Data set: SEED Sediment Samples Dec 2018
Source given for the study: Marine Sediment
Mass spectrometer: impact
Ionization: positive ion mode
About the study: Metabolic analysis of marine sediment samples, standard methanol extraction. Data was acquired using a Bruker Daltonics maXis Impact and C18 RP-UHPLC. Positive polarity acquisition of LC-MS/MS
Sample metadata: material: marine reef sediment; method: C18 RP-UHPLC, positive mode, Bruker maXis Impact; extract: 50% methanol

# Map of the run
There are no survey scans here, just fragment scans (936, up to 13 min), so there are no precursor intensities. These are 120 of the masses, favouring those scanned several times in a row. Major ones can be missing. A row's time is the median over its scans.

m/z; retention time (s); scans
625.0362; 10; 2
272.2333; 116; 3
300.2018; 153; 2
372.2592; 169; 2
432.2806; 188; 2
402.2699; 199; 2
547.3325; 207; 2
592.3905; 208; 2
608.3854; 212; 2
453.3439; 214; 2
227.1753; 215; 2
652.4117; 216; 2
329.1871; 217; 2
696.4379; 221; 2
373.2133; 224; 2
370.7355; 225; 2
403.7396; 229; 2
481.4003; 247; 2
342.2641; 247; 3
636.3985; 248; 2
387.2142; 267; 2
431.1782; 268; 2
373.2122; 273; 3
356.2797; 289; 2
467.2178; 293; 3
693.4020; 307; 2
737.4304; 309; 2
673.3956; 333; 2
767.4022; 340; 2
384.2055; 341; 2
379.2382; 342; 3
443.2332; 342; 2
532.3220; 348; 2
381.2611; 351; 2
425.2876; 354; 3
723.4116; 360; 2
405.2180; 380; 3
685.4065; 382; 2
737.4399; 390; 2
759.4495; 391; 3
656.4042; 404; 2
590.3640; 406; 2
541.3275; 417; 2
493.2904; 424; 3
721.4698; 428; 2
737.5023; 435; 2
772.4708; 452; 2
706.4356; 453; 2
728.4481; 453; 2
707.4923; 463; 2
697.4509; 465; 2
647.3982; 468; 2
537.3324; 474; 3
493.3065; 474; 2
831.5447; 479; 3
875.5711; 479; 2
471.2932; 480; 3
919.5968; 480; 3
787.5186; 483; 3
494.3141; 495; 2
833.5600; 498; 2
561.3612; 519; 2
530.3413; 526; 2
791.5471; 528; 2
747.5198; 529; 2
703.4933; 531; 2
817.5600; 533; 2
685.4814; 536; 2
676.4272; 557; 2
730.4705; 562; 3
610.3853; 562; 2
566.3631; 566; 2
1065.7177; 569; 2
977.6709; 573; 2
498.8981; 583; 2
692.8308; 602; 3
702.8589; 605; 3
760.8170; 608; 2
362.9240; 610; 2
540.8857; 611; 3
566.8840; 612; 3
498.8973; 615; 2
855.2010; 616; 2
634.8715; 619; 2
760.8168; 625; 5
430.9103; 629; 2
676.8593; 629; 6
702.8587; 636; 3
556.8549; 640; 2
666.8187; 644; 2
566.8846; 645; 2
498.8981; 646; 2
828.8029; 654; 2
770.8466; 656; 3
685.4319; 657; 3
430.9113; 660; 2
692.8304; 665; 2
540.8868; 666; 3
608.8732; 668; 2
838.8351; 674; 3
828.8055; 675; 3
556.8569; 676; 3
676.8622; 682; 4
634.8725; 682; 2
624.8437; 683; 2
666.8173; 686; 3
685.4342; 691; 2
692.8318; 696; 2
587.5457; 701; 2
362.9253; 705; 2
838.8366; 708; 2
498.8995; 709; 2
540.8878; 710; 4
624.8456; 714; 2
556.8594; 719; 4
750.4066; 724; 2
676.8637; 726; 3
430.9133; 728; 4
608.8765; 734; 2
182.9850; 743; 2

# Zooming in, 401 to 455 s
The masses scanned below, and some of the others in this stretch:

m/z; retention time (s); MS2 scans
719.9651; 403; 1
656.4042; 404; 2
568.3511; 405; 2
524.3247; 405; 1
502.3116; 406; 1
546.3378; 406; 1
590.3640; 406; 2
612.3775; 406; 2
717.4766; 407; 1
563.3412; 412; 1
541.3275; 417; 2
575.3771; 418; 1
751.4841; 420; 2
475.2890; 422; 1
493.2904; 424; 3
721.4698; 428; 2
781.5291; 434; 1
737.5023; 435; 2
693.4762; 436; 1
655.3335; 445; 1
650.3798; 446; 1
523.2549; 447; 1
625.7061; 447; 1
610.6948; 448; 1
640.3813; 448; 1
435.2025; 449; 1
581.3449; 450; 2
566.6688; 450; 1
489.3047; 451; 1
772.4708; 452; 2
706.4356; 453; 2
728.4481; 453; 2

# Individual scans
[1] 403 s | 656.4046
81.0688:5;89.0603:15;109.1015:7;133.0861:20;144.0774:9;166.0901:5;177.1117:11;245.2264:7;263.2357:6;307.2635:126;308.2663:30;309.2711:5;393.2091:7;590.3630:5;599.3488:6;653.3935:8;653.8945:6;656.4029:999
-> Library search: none. No formula scored well. Low-mass fragments fit 133.0861 C6H13O3+, 109.1015 C8H13+, 89.0603 C4H9O2+. Commonly read as 133.0861 (polyethylene glycol unit), though other structures fit.

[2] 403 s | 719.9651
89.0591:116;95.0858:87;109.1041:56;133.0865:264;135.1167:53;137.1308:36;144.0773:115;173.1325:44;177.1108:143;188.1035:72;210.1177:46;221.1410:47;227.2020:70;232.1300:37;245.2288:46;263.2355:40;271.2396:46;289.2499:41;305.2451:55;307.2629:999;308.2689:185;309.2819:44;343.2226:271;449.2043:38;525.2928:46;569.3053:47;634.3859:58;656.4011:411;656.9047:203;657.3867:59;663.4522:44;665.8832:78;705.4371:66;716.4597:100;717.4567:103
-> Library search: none. No formula scored well. Low-mass fragments fit 144.0773 C5H10N3O2+, 135.1167 C10H15+, 133.0865 C6H13O3+, 95.0858 C7H11+. Commonly read as 133.0865 (polyethylene glycol unit), though other structures fit.

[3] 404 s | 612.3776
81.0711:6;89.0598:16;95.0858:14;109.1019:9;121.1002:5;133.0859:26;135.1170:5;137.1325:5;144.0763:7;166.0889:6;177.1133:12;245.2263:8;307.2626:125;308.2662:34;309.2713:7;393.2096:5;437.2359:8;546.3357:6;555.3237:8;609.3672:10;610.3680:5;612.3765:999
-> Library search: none. No formula scored well. Low-mass fragments fit 144.0763 C5H10N3O2+, 133.0859 C6H13O3+, 95.0858 C7H11+, 89.0598 C4H9O2+. Commonly read as 133.0859 (polyethylene glycol unit), though other structures fit.

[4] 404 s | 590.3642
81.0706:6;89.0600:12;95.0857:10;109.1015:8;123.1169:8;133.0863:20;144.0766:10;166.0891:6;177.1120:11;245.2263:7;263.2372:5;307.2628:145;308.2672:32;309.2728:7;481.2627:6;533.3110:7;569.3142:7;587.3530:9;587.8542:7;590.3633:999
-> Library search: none. No formula scored well. Low-mass fragments fit 144.0766 C5H10N3O2+, 133.0863 C6H13O3+, 123.1169 C9H15+, 109.1015 C8H13+, 95.0857 C7H11+, 89.0600 C4H9O2+.

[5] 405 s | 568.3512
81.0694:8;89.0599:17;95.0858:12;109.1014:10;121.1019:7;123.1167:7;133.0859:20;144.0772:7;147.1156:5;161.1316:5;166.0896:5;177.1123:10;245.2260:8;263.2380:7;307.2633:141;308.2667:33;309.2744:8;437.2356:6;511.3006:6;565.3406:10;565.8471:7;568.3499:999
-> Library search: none. No formula scored well. Low-mass fragments fit 144.0772 C5H10N3O2+, 133.0859 C6H13O3+, 123.1167 C9H15+, 109.1014 C8H13+, 95.0858 C7H11+, 89.0599 C4H9O2+, 81.0694 C6H9+.

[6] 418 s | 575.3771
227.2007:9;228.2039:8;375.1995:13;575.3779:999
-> Ion C28H56NaO10+, likely [M+Na]+ of C28H56O10; structure open. (p = 0.72).
Peak assignments:
575.3779: C28H56NaO10+ (precursor)
375.1995: C16H32NaO8+
227.2007: C14H27O2+
Ranked candidates for C28H56O10 [M+Na]+:
CCCCCCCCCCCC(=O)OCCOCCOCCOCCOCCOCCOCCOCCO 39%
not listed 61%

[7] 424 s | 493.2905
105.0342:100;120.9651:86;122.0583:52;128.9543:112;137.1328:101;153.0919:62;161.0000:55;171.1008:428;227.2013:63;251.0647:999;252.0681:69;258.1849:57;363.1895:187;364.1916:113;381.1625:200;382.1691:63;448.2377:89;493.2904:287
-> Ion C22H47NaO8P+, likely [M+Na]+ of C22H47O8P; structure open.

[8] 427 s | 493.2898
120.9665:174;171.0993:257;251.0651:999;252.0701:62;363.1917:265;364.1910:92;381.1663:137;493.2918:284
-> Ion C22H47NaO8P+, likely [M+Na]+ of C22H47O8P; structure open. (p = 0.82).
Peak assignments:
493.2918: C22H47NaO8P+ (precursor)
381.1663: C14H31NaO8P+ loss of C8H16
363.1917: C15H33NaO6P+ loss of C7H14O2
251.0651: C7H17NaO6P+
171.0993: C7H16NaO3+

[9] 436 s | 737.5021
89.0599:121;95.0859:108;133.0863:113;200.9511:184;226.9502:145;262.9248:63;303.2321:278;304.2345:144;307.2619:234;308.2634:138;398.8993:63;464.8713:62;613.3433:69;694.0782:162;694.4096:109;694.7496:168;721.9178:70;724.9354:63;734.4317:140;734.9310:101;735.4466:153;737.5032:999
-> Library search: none. No formula scored well. Low-mass fragments fit 133.0863 C6H13O3+, 95.0859 C7H11+, 89.0599 C4H9O2+. Commonly read as 133.0863 (polyethylene glycol unit), 89.0599 (polyethylene glycol unit), though other structures fit.

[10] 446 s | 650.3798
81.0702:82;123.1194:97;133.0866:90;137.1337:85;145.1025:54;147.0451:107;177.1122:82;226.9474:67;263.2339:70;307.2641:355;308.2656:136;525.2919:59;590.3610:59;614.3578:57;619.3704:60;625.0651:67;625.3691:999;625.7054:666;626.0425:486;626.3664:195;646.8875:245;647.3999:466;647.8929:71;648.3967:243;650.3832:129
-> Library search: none. No formula scored well. Low-mass fragments fit 133.0866 C6H13O3+, 81.0702 C6H9+.

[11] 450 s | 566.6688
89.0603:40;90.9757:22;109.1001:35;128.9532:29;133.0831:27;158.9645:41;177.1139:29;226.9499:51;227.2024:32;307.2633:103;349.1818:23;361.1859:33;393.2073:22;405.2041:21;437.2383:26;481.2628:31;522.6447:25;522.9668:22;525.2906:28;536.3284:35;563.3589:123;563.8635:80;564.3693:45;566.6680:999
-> Reads as inorganic or metal-containing ion. A better scan would help confirm this. (p = 0.78)

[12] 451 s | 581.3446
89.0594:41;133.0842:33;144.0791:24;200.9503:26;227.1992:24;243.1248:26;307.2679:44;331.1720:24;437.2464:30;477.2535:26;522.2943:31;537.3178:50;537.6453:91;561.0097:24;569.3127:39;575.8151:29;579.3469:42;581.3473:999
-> Tentative composition C33H50NaO7+. A better scan would help confirm this.

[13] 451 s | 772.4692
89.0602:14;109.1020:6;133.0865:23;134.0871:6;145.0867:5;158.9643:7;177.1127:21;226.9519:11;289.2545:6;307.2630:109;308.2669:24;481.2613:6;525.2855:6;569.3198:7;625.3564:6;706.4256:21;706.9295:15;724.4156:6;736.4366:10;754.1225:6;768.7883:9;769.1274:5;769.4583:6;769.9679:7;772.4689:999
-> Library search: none. No formula scored well. Low-mass fragments fit 133.0865 C6H13O3+, 89.0602 C4H9O2+. Commonly read as 133.0865 (polyethylene glycol unit), though other structures fit.

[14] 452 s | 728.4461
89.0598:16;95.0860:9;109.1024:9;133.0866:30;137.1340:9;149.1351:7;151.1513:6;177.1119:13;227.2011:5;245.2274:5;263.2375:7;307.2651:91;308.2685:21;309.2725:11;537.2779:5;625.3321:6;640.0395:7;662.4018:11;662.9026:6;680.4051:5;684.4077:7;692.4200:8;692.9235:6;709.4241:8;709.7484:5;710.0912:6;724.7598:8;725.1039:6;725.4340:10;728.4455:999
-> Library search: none. No formula scored well. Low-mass fragments fit 133.0866 C6H13O3+, 95.0860 C7H11+, 89.0598 C4H9O2+. Commonly read as 133.0866 (polyethylene glycol unit), 89.0598 (polyethylene glycol unit), though other structures fit.

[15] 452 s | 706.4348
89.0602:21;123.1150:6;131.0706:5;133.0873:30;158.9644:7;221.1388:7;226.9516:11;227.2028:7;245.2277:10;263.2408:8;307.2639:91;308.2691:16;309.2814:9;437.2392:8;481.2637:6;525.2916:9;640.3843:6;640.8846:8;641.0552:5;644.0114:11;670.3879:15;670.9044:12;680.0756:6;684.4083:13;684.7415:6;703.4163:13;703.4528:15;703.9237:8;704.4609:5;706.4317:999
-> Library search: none. No formula scored well. Low-mass fragments fit 131.0706 C6H11O3+, 89.0602 C4H9O2+. Commonly read as 89.0602 (polyethylene glycol unit), though other structures fit.

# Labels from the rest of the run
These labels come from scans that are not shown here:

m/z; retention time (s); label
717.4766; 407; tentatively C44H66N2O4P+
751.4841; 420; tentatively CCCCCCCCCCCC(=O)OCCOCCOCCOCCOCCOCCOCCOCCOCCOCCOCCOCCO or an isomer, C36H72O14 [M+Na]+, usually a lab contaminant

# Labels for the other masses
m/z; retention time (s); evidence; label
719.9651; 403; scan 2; no label
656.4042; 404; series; probably a PEG-type polymer or detergent, in a series 44.026 Da apart in neutral mass
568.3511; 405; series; probably a PEG-type polymer or detergent, in a series 44.026 Da apart in neutral mass
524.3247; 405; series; probably a PEG-type polymer or detergent, in a series 44.026 Da apart in neutral mass
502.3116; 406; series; probably a PEG-type polymer or detergent, in a series 44.026 Da apart in neutral mass
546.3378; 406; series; probably a PEG-type polymer or detergent, in a series 44.026 Da apart in neutral mass
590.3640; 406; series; probably a PEG-type polymer or detergent, in a series 44.026 Da apart in neutral mass
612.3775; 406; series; probably a PEG-type polymer or detergent, in a series 44.026 Da apart in neutral mass
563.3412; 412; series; probably a PEG-type polymer or detergent, in a series 44.026 Da apart in neutral mass
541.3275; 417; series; probably a PEG-type polymer or detergent, in a series 44.026 Da apart in neutral mass
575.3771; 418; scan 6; probably C28H56O10 [M+Na]+, in a PEG-type series, so probably a contaminant
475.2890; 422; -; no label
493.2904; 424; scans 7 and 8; probably C22H47O8P [M+Na]+
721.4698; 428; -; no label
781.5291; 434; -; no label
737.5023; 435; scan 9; no label
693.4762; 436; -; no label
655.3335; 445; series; probably a PEG-type polymer or detergent, in a series 44.026 Da apart in neutral mass
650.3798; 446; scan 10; no label
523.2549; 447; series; probably a PEG-type polymer or detergent, in a series 44.026 Da apart in neutral mass
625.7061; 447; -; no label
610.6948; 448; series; probably a PEG-type polymer or detergent, in a series 44.026 Da apart in neutral mass
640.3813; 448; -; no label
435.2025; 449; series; probably a PEG-type polymer or detergent, in a series 44.026 Da apart in neutral mass
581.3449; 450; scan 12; tentatively C33H50NaO7+, in a PEG-type series, so probably a contaminant
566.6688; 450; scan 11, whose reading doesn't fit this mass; probably a PEG-type polymer or detergent, in a series 44.026 Da apart in neutral mass
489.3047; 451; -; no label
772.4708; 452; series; probably a PEG-type polymer or detergent, in a series 44.026 Da apart in neutral mass
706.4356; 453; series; probably a PEG-type polymer or detergent, in a series 44.026 Da apart in neutral mass
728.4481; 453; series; probably a PEG-type polymer or detergent, in a series 44.026 Da apart in neutral mass